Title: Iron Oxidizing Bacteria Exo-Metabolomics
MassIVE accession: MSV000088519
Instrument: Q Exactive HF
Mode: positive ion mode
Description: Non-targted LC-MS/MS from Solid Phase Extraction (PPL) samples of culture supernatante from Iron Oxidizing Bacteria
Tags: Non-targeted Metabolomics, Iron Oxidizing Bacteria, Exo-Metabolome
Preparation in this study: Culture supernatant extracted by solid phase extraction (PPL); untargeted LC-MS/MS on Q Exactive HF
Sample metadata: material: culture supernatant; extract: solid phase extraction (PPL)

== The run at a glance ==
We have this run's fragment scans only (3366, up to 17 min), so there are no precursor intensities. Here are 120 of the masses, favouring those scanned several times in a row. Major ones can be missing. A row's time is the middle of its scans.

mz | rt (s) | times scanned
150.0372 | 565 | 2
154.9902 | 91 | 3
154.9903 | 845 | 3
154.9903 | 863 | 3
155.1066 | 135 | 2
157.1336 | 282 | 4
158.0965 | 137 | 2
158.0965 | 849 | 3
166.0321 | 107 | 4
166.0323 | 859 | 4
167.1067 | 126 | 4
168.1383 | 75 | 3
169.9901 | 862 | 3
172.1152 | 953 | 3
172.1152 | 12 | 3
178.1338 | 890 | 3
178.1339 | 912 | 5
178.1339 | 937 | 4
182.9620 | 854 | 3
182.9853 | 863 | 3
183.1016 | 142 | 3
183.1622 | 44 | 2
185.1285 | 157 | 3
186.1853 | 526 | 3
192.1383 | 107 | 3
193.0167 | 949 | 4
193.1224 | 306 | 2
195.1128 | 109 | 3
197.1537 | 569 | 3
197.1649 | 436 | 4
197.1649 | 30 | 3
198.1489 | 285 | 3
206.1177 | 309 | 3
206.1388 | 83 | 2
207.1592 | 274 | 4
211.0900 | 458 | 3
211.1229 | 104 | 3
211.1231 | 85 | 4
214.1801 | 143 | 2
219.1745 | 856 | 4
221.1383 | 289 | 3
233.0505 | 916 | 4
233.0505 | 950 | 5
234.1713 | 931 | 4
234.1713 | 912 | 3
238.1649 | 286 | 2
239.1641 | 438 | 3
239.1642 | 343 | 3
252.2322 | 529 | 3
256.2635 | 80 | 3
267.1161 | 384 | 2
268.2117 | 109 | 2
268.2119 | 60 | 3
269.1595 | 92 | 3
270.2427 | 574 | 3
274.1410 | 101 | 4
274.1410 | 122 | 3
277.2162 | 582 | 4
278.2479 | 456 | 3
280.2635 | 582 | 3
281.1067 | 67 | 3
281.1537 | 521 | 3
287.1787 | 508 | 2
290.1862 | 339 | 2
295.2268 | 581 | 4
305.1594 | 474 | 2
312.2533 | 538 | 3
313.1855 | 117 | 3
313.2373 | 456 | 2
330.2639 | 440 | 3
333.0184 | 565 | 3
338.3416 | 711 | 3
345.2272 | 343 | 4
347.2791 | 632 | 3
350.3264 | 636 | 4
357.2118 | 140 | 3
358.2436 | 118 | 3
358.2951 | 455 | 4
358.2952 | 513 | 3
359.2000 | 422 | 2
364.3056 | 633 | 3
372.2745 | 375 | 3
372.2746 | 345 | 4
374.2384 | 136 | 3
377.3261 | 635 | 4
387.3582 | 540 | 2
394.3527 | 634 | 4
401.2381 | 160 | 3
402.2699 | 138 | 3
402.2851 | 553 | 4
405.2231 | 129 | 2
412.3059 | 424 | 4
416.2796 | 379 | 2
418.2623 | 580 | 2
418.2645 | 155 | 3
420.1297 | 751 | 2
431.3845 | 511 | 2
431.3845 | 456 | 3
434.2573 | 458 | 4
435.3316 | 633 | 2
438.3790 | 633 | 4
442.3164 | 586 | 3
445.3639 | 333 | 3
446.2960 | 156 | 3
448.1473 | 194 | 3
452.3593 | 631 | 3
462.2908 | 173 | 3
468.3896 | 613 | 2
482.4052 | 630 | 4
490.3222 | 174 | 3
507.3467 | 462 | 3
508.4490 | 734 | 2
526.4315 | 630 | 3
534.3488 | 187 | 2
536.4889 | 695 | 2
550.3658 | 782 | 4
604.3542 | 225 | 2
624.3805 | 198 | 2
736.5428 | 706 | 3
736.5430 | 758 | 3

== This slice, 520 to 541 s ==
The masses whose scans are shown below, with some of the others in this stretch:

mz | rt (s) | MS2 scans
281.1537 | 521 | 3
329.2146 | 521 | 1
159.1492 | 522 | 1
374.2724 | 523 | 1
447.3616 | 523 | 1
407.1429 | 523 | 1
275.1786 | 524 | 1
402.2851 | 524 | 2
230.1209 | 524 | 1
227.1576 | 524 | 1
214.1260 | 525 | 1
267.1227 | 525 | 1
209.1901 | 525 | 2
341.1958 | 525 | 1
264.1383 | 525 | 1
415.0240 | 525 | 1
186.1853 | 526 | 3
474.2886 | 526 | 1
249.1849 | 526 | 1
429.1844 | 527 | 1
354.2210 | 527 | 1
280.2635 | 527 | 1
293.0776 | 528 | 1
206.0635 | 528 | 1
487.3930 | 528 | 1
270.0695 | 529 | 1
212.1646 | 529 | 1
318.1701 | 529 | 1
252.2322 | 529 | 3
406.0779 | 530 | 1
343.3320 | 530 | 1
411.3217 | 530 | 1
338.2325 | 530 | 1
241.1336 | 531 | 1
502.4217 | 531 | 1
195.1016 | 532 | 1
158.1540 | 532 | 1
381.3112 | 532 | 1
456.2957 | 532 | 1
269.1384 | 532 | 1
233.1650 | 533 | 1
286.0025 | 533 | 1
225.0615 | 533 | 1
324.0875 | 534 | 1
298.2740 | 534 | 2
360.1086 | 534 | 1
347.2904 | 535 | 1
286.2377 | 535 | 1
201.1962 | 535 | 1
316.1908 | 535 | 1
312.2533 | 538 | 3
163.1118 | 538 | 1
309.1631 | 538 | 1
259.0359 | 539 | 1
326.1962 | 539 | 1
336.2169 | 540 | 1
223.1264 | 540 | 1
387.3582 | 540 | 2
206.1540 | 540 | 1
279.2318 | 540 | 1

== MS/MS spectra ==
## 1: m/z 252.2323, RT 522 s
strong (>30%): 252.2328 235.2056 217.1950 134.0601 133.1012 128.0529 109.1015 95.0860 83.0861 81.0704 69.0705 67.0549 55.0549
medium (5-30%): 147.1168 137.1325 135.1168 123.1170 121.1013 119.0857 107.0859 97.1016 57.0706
A weak lead: FA 16:2 amide, C16H29NO, [M+H]+. Estimated probability 0.53.
Peak formulas, by exact mass: 55.0549 C4H7+ | 57.0706 C4H9+ | 67.0549 C5H7+ | 69.0705 C5H9+ | 81.0704 C6H9+ | 83.0861 C6H11+ | 95.0860 C7H11+ | 97.1016 C7H13+ | 107.0859 C8H11+ | 109.1015 C8H13+ | 119.0857 C9H11+ | 121.1013 C9H13+ | 123.1170 C9H15+ | 133.1012 C10H13+ | 135.1168 C10H15+ | 137.1325 C10H17+ | 217.1950 C16H25+ (H2O + NH3 lost) | 235.2056 C16H27O+ (NH3 lost) | 252.2328 C16H30NO+ precursor

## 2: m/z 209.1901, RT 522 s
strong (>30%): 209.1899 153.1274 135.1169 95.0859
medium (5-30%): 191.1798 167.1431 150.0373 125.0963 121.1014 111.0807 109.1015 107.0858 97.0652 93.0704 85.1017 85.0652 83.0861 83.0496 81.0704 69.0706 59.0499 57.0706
The ion is C14H25O+. Estimated probability 1.00.
Peak formulas, by exact mass: 57.0706 C4H9+ | 59.0499 C3H7O+ | 69.0706 C5H9+ | 81.0704 C6H9+ | 83.0496 C5H7O+ | 83.0861 C6H11+ | 85.0652 C5H9O+ | 85.1017 C6H13+ | 93.0704 C7H9+ | 95.0859 C7H11+ | 97.0652 C6H9O+ | 107.0858 C8H11+ | 109.1015 C8H13+ | 111.0807 C7H11O+ (C7H14 lost) | 121.1014 C9H13+ (C5H12O lost) | 125.0963 C8H13O+ (C6H12 lost) | 135.1169 C10H15+ (C4H10O lost) | 153.1274 C10H17O+ (C4H8 lost) | 167.1431 C11H19O+ (C3H6 lost) | 191.1798 C14H23+ (H2O lost) | 209.1899 C14H25O+ precursor

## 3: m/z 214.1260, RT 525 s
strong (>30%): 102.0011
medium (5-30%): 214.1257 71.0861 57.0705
Best structure, with high confidence: Octhilinone, CCCCCCCCn1sccc1=O (C11H19NOS, [M+H]+). Estimated probability 0.97.
Peak formulas, by exact mass: 57.0705 C4H9+ from *CCCC | 71.0861 C5H11+ from *CCCCC | 102.0011 C3H4NOS+ | 214.1257 C11H20NOS+ precursor
Ranked candidates for C11H19NOS [M+H]+: 97% Octhilinone, CCCCCCCCn1sccc1=O | 3% not listed

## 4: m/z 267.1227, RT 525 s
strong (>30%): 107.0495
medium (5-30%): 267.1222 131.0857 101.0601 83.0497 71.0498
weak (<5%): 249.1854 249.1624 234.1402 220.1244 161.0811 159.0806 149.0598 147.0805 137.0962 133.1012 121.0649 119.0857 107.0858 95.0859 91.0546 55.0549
The ion is C14H19O5+. Estimated probability 0.99.
Peak formulas, by exact mass: 71.0498 C4H7O+ | 83.0497 C5H7O+ | 91.0546 C7H7+ | 101.0601 C5H9O2+ | 107.0495 C7H7O+ | 119.0857 C9H11+ | 131.0857 C10H11+ | 147.0805 C10H11O+ | 159.0806 C11H11O+ | 267.1222 C14H19O5+ precursor

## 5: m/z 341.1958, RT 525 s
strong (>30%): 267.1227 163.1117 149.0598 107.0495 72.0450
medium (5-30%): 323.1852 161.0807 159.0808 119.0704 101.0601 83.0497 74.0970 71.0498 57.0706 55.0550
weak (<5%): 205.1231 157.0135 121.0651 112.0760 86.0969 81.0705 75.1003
Ion C18H29O6+, likely [M+H]+ of C18H28O6; structure open. Estimated probability 0.97.
Peak formulas, by exact mass: 55.0550 C4H7+ | 57.0706 C4H9+ | 71.0498 C4H7O+ | 83.0497 C5H7O+ | 101.0601 C5H9O2+ | 107.0495 C7H7O+ | 119.0704 C5H11O3+ | 149.0598 C9H9O2+ | 157.0135 C6H5O5+ | 159.0808 C11H11O+ | 161.0807 C7H13O4+ | 163.1117 C11H15O+ | 267.1227 C14H19O5+ (C4H10O lost) | 323.1852 C18H27O5+ (H2O lost)
Ranked candidates for C18H28O6 [M+H]+: 21% CC(C)(C)c1cc(CCC(=O)OCC(CO)(CO)CO)ccc1O (in silico) | 79% not listed

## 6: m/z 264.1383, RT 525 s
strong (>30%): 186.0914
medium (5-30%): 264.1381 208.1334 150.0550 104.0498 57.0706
Tentative formulas, best first: C18H18NO+ 0.92. Under C18H18NO+: assigned product ions: 186.0914 C12H12NO+, 104.0498 C7H6N+, 57.0706 C4H9+. Neutral losses: C6H6 to 186.0914.

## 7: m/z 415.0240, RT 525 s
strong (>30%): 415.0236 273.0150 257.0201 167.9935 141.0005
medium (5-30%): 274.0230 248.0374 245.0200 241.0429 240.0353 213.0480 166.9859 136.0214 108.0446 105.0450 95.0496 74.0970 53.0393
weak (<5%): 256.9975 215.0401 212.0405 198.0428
Ion C19H15N2O3S3+, likely [M+H]+ of C19H14N2O3S3; structure open. Estimated probability 0.99.
Peak formulas, by exact mass: 53.0393 C4H5+ | 95.0496 C6H7O+ | 105.0450 C6H5N2+ | 108.0446 C6H6NO+ | 136.0214 C7H6NS+ | 141.0005 C6H5O2S+ | 167.9935 C7H6NS2+ | 213.0480 C12H9N2S+ | 241.0429 C13H9N2OS+ | 245.0200 C12H9N2S2+ | 248.0374 C12H10NO3S+ | 257.0201 C13H9N2S2+ | 273.0150 C13H9N2OS2+ | 274.0230 C13H10N2OS2+• | 415.0236 C19H15N2O3S3+ precursor

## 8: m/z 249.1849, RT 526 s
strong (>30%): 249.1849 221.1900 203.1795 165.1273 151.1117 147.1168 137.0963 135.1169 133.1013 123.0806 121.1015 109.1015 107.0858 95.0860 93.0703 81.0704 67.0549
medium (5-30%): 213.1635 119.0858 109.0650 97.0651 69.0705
The ion is C16H25O2+. Estimated probability 1.00.
Peak formulas, by exact mass: 67.0549 C5H7+ | 69.0705 C5H9+ | 81.0704 C6H9+ | 93.0703 C7H9+ | 95.0860 C7H11+ | 97.0651 C6H9O+ | 107.0858 C8H11+ | 109.0650 C7H9O+ | 109.1015 C8H13+ | 119.0858 C9H11+ | 121.1015 C9H13+ | 123.0806 C8H11O+ | 133.1013 C10H13+ | 135.1169 C10H15+ | 137.0963 C9H13O+ | 147.1168 C11H15+ | 151.1117 C10H15O+ (C6H10O lost) | 165.1273 C11H17O+ (C5H8O lost) | 203.1795 C15H23+ (CH2O2 lost) | 213.1635 C16H21+ (2 H2O lost) | 221.1900 C15H25O+ (CO lost) | 249.1849 C16H25O2+ precursor

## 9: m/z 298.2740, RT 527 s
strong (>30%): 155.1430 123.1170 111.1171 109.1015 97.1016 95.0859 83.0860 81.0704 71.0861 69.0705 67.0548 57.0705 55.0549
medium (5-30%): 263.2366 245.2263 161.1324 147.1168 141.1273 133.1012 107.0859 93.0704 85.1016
The ion is C18H36NO2+. Estimated probability 1.00.
Peak formulas, by exact mass: 55.0549 C4H7+ | 57.0705 C4H9+ | 67.0548 C5H7+ | 69.0705 C5H9+ | 71.0861 C5H11+ | 81.0704 C6H9+ | 83.0860 C6H11+ | 85.1016 C6H13+ | 93.0704 C7H9+ | 95.0859 C7H11+ | 97.1016 C7H13+ | 107.0859 C8H11+ | 109.1015 C8H13+ | 111.1171 C8H15+ | 123.1170 C9H15+ | 133.1012 C10H13+ | 141.1273 C9H17O+ | 147.1168 C11H15+ | 155.1430 C10H19O+ | 161.1324 C12H17+ | 245.2263 C18H29+ (2 H2O + NH3 lost)

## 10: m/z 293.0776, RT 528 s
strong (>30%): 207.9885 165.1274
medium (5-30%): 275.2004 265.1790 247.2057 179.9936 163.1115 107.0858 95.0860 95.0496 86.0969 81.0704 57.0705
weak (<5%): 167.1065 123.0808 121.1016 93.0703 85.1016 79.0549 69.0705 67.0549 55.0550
Tentative formulas, best first: C14H17N2OS2+ 0.69. Top candidate: [M+H]+ of C14H16N2OS2. Under C14H17N2OS2+: peaks explained: 207.9885 C9H6NOS2+, 179.9936 C8H6NS2+, 163.1115 C11H15O+, 123.0808 C8H11O+, 121.1016 C9H13+, 107.0858 C8H11+, 95.0860 C7H11+, 95.0496 C6H7O+, 93.0703 C7H9+, 86.0969 C5H12N+, 85.1016 C6H13+, 81.0704 C6H9+, 79.0549 C6H7+, 69.0705 C5H9+, 67.0549 C5H7+, 57.0705 C4H9+, 55.0550 C4H7+.

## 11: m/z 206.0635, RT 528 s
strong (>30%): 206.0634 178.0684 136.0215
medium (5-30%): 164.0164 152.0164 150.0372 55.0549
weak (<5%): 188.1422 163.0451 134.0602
Ion formula probably C11H12NOS+. Estimated probability 0.82.
Peak formulas, by exact mass: 55.0549 C4H7+ | 136.0215 C7H6NS+ (C4H6O lost) | 150.0372 C8H8NS+ (C3H4O lost) | 152.0164 C7H6NOS+ (C4H6 lost) | 164.0164 C8H6NOS+ (C3H6 lost) | 178.0684 C10H12NS+ (CO lost) | 206.0634 C11H12NOS+ precursor
Ranked candidates for C11H13NO2S [M+H-H2O]+: 12% CC(C)(O)Cn1c(=O)sc2ccccc21 (in silico) | 88% not listed

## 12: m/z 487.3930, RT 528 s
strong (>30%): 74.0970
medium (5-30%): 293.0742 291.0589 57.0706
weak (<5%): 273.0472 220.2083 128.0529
Tentative formulas, best first: C27H55N2O3S+ 0.23. By mass alone: 74.0970 C4H12N+.

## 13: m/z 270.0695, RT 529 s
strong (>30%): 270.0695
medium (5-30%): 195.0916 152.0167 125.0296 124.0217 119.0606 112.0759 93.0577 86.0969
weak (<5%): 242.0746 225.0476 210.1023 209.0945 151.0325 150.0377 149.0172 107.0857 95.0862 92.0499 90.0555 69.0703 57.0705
Ion C14H12N3OS+, likely [M+H]+ of C14H11N3OS; structure open. Estimated probability 0.86.
Peak formulas, by exact mass: 92.0499 C6H6N+ | 93.0577 C6H7N+• | 119.0606 C7H7N2+ | 124.0217 C6H6NS+ | 125.0296 C6H7NS+• | 149.0172 C7H5N2S+ | 151.0325 C7H7N2S+ | 152.0167 C7H6NOS+ | 195.0916 C13H11N2+ (CHNOS lost) | 210.1023 C13H12N3+ (COS lost) | 242.0746 C13H12N3S+ (CO lost) | 270.0695 C14H12N3OS+ precursor
Ranked candidates for C14H11N3OS [M+H]+: 16% 3-anilino-4-phenyl-1,2,4-thiadiazol-5-one, O=c1snc(Nc2ccccc2)n1-c1ccccc1 | 84% not listed

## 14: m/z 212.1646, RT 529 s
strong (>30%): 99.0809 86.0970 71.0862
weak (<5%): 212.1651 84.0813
The ion is C12H22NO2+. Estimated probability 1.00.
Peak formulas, by exact mass: 71.0862 C5H11+ | 86.0970 C5H12N+ | 99.0809 C6H11O+ | 212.1651 C12H22NO2+ precursor

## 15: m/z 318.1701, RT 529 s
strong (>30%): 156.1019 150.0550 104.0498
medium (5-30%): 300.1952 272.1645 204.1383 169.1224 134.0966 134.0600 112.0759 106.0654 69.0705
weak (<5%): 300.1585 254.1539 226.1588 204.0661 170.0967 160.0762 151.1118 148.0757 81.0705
The ion is C18H24NO4+. Estimated probability 0.97.
Peak formulas, by exact mass: 69.0705 C5H9+ | 104.0498 C7H6N+ | 106.0654 C7H8N+ | 112.0759 C6H10NO+ | 134.0600 C8H8NO+ | 134.0966 C9H12N+ | 150.0550 C8H8NO2+ | 156.1019 C8H14NO2+ | 169.1224 C10H17O2+ | 204.1383 C13H18NO+ | 272.1645 C17H22NO2+ (CH2O2 lost)

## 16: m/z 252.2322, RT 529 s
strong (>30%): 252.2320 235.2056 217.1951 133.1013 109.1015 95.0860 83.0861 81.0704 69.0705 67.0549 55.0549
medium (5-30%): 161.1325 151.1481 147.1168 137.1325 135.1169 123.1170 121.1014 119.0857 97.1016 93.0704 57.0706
A weak lead: FA 16:2 amide, C16H29NO, [M+H]+. Estimated probability 0.54.
Peak formulas, by exact mass: 55.0549 C4H7+ | 57.0706 C4H9+ | 67.0549 C5H7+ | 69.0705 C5H9+ | 81.0704 C6H9+ | 83.0861 C6H11+ | 93.0704 C7H9+ | 95.0860 C7H11+ | 97.1016 C7H13+ | 109.1015 C8H13+ | 119.0857 C9H11+ | 121.1014 C9H13+ | 123.1170 C9H15+ | 133.1013 C10H13+ | 135.1169 C10H15+ | 137.1325 C10H17+ | 151.1481 C11H19+ | 217.1951 C16H25+ (H2O + NH3 lost) | 235.2056 C16H27O+ (NH3 lost) | 252.2320 C16H30NO+ precursor

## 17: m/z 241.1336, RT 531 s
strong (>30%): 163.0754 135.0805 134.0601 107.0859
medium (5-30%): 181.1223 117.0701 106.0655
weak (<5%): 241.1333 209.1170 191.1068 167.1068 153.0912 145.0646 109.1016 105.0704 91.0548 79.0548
Ion C15H17N2O+, likely [M+H]+ of C15H16N2O; structure open. Estimated probability 0.88.
Peak formulas, by exact mass: 79.0548 C6H7+ | 106.0655 C7H8N+ | 107.0859 C8H11+ | 117.0701 C9H9+ | 134.0601 C8H8NO+ | 135.0805 C9H11O+ | 241.1333 C15H17N2O+ precursor
Ranked candidates for C15H16N2O [M+H]+: 40% 1,3-Dimethyl-1,3-diphenylurea, CN(C(=O)N(C)c1ccccc1)c1ccccc1 | 60% not listed

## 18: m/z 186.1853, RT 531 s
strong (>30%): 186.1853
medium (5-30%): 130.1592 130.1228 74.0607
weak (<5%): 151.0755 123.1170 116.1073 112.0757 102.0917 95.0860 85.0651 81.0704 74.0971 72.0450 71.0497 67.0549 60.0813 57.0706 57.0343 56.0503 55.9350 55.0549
Ion C11H24NO+, likely [M+H]+ of C11H23NO; structure open. Estimated probability 0.90. Class: Carboxylic acids and derivatives.
Peak formulas, by exact mass: 56.0503 C3H6N+ | 57.0343 C3H5O+ | 57.0706 C4H9+ | 67.0549 C5H7+ | 74.0607 C3H8NO+ | 74.0971 C4H12N+ | 81.0704 C6H9+ | 123.1170 C9H15+ | 130.1228 C7H16NO+ (C4H8 lost) | 130.1592 C8H20N+ (C3H4O lost) | 186.1853 C11H24NO+ precursor
Ranked candidates for C11H23NO [M+H]+: 30% N,N-dibutylpropanamide, CCCCN(CCCC)C(=O)CC | 70% not listed

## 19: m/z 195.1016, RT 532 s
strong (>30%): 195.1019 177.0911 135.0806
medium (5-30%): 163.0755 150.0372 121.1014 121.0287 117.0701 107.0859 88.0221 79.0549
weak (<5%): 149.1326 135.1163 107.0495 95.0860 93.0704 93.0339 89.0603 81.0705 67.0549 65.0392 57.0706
Ion C11H15O3+, likely [M+H]+ of C11H14O3; structure open. Estimated probability 0.86.
Peak formulas, by exact mass: 79.0549 C6H7+ | 107.0859 C8H11+ (C3H4O3 lost) | 117.0701 C9H9+ (C2H6O3 lost) | 121.0287 C7H5O2+ (C4H10O lost) | 121.1014 C9H13+ (C2H2O3 lost) | 135.0806 C9H11O+ (C2H4O2 lost) | 163.0755 C10H11O2+ (CH4O lost) | 177.0911 C11H13O2+ (H2O lost) | 195.1019 C11H15O3+ precursor

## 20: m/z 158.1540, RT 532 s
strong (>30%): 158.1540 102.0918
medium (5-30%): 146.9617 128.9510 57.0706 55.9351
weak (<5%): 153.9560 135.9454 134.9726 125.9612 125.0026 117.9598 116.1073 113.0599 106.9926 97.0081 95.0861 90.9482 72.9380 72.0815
Ion C9H20NO+, likely [M+H]+ of C9H19NO; structure open. Estimated probability 0.88.
Peak formulas, by exact mass: 57.0706 C4H9+ | 72.0815 C4H10N+ (C5H10O lost) | 102.0918 C5H12NO+ (C4H8 lost) | 158.1540 C9H20NO+ precursor
Ranked candidates for C9H19NO [M+H]+: 6% 3-methyl-N-(2-methylpropyl)butanamide, CC(C)CNC(=O)CC(C)C | 6% N-(2-methylpropyl)pentanamide, CCCCC(=O)NCC(C)C | 5% N,N-dibutylformamide, CCCCN(C=O)CCCC | 83% not listed

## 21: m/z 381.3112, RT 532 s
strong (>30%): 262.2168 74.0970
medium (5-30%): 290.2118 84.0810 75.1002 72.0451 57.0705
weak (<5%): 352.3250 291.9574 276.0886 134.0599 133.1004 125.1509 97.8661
The ion is C22H41N2O3+. Estimated probability 0.95.
Peak formulas, by exact mass: 57.0705 C4H9+ | 72.0451 C3H6NO+ | 74.0970 C4H12N+ | 84.0810 C5H10N+ | 262.2168 C17H28NO+

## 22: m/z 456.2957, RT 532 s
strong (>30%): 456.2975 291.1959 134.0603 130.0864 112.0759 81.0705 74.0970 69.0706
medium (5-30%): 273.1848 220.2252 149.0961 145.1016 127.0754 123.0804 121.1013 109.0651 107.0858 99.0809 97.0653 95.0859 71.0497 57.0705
Ion formula probably C24H42NO7+. Estimated probability 0.72.
Peak formulas, by exact mass: 57.0705 C4H9+ | 69.0706 C5H9+ | 71.0497 C4H7O+ | 74.0970 C4H12N+ | 81.0705 C6H9+ | 95.0859 C7H11+ | 97.0653 C6H9O+ | 99.0809 C6H11O+ | 107.0858 C8H11+ | 109.0651 C7H9O+ | 112.0759 C6H10NO+ | 121.1013 C9H13+ | 123.0804 C8H11O+ | 127.0754 C7H11O2+ | 130.0864 C6H12NO2+ | 134.0603 C8H8NO+ | 145.1016 C11H13+ | 149.0961 C10H13O+ | 291.1959 C18H27O3+ | 456.2975 C24H42NO7+ precursor

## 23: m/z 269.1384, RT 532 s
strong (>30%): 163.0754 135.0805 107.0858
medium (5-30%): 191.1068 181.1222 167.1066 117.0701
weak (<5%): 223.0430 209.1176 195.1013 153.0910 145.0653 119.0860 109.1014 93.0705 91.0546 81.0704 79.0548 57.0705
The ion is C14H21O5+. Estimated probability 1.00.
Peak formulas, by exact mass: 107.0858 C8H11+ | 117.0701 C9H9+ | 135.0805 C9H11O+ | 153.0910 C9H13O2+ | 163.0754 C10H11O2+ | 167.1066 C10H15O2+ | 181.1222 C11H17O2+ (C3H4O3 lost) | 191.1068 C12H15O2+ (C2H6O3 lost) | 209.1176 C12H17O3+ (C2H4O2 lost)

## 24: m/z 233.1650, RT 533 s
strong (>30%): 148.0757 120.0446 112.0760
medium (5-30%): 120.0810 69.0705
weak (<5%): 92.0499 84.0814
Ion C14H21N2O+, likely [M+H]+ of C14H20N2O; structure open. Estimated probability 0.87.
Peak formulas, by exact mass: 69.0705 C5H9+ | 112.0760 C6H10NO+ | 120.0446 C7H6NO+ | 120.0810 C8H10N+ | 148.0757 C9H10NO+ (C5H11N lost)
Ranked candidates for C14H20N2O [M+H]+: 45% N-ethyl-N-phenylpiperidine-1-carboxamide, CCN(C(=O)N1CCCCC1)c1ccccc1 | 55% not listed

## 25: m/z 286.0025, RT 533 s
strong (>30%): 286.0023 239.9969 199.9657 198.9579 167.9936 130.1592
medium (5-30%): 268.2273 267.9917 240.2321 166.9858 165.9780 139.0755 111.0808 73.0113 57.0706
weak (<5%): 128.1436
Ion C11H12NO2S3+, likely [M+H]+ of C11H11NO2S3; structure open. Estimated probability 0.95. Class: Benzothiazoles.
Peak formulas, by exact mass: 73.0113 C3H5S+ | 165.9780 C7H4NS2+ | 167.9936 C7H6NS2+ | 198.9579 C7H5NS3+• | 199.9657 C7H6NS3+ (C4H6O2 lost) | 239.9969 C10H10NS3+ (CH2O2 lost) | 267.9917 C11H10NOS3+ (H2O lost) | 286.0023 C11H12NO2S3+ precursor

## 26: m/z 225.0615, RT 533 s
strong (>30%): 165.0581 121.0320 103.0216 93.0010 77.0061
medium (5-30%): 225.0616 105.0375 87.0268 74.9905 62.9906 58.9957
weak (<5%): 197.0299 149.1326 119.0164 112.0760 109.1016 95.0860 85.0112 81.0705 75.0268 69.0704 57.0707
Tentative formulas, best first: C8H17O3S2+ 0.83. Top candidate: [M+H]+ of C8H16O3S2. Under C8H17O3S2+: peaks explained: 165.0581 C6H13O3S+, 121.0320 C4H9O2S+, 109.1016 C8H13+, 105.0375 C4H9OS+, 103.0216 C4H7OS+, 95.0860 C7H11+, 93.0010 C2H5O2S+, 87.0268 C4H7S+, 77.0061 C2H5OS+, 74.9905 C2H3OS+, 62.9906 CH3OS+, 58.9957 C2H3S+.

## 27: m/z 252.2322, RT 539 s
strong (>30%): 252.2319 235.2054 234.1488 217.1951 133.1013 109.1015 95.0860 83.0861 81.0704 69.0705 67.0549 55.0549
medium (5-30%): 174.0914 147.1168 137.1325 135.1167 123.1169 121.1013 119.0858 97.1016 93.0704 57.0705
A weak lead: FA 16:2 amide, C16H29NO, [M+H]+. Estimated probability 0.54.
Peak formulas, by exact mass: 55.0549 C4H7+ | 57.0705 C4H9+ | 67.0549 C5H7+ | 69.0705 C5H9+ | 81.0704 C6H9+ | 83.0861 C6H11+ | 93.0704 C7H9+ | 95.0860 C7H11+ | 97.1016 C7H13+ | 109.1015 C8H13+ | 119.0858 C9H11+ | 121.1013 C9H13+ | 123.1169 C9H15+ | 133.1013 C10H13+ | 135.1167 C10H15+ | 137.1325 C10H17+ | 217.1951 C16H25+ (H2O + NH3 lost) | 235.2054 C16H27O+ (NH3 lost) | 252.2319 C16H30NO+ precursor

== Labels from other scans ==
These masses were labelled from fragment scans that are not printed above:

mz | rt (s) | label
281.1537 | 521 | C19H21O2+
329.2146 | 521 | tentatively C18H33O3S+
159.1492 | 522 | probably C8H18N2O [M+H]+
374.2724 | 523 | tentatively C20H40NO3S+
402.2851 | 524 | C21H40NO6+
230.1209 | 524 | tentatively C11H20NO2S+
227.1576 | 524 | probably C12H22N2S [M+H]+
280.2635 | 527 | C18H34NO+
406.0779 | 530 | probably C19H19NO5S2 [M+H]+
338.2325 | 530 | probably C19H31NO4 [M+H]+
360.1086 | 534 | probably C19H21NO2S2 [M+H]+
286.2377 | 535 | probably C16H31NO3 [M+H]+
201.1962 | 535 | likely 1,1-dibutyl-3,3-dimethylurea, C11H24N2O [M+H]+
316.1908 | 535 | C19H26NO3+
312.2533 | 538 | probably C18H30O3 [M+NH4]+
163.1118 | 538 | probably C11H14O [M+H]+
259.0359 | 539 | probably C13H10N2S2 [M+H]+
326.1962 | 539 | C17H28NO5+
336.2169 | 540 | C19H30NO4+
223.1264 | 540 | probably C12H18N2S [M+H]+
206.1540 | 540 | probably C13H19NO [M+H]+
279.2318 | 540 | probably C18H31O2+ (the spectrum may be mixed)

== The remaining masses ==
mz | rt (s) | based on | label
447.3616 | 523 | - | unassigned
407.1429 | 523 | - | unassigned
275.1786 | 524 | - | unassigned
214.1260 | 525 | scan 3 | Octhilinone, C11H19NOS [M+H]+, usually a lab contaminant
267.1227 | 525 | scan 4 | C14H19O5+
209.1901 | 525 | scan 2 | C14H25O+
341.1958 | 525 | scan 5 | probably C18H28O6 [M+H]+
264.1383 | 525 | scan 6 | unassigned
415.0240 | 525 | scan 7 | probably C19H14N2O3S3 [M+H]+
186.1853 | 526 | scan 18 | probably C11H23NO [M+H]+
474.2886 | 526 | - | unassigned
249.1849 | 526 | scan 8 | C16H25O2+
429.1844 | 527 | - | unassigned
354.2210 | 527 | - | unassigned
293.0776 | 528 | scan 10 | unassigned
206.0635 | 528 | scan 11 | tentatively C11H12NOS+
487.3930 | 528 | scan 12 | unassigned
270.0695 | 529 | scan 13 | probably C14H11N3OS [M+H]+
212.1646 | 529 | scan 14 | C12H22NO2+
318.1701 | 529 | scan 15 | C18H24NO4+
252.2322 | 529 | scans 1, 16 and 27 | tentatively FA 16:2 amide, C16H29NO [M+H]+
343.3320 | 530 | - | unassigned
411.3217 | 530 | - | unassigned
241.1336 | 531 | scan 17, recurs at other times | probably C15H16N2O [M+H]+ (perhaps background, or a peak's tail)
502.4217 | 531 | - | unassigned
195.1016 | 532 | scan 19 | probably C11H14O3 [M+H]+
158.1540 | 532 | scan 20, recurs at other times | probably C9H19NO [M+H]+ (perhaps background, or a peak's tail)
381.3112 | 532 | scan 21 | C22H41N2O3+
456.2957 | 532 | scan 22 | tentatively C24H42NO7+
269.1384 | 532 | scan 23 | C14H21O5+
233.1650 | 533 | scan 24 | probably C14H20N2O [M+H]+
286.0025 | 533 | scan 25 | probably C11H11NO2S3 [M+H]+
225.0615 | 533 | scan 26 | unassigned
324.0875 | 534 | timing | probably [M+H-2H2O]+ of the molecule that gives 360.1086 (C19H21NO2S2)
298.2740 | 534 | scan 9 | C18H36NO2+
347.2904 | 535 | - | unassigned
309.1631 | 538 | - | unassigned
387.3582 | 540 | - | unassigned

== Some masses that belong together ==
- At 534 s, 2 masses probably come from one molecule, C19H21NO2S2: 360.1086 [M+H]+ and 324.0875 [M+H-2H2O]+.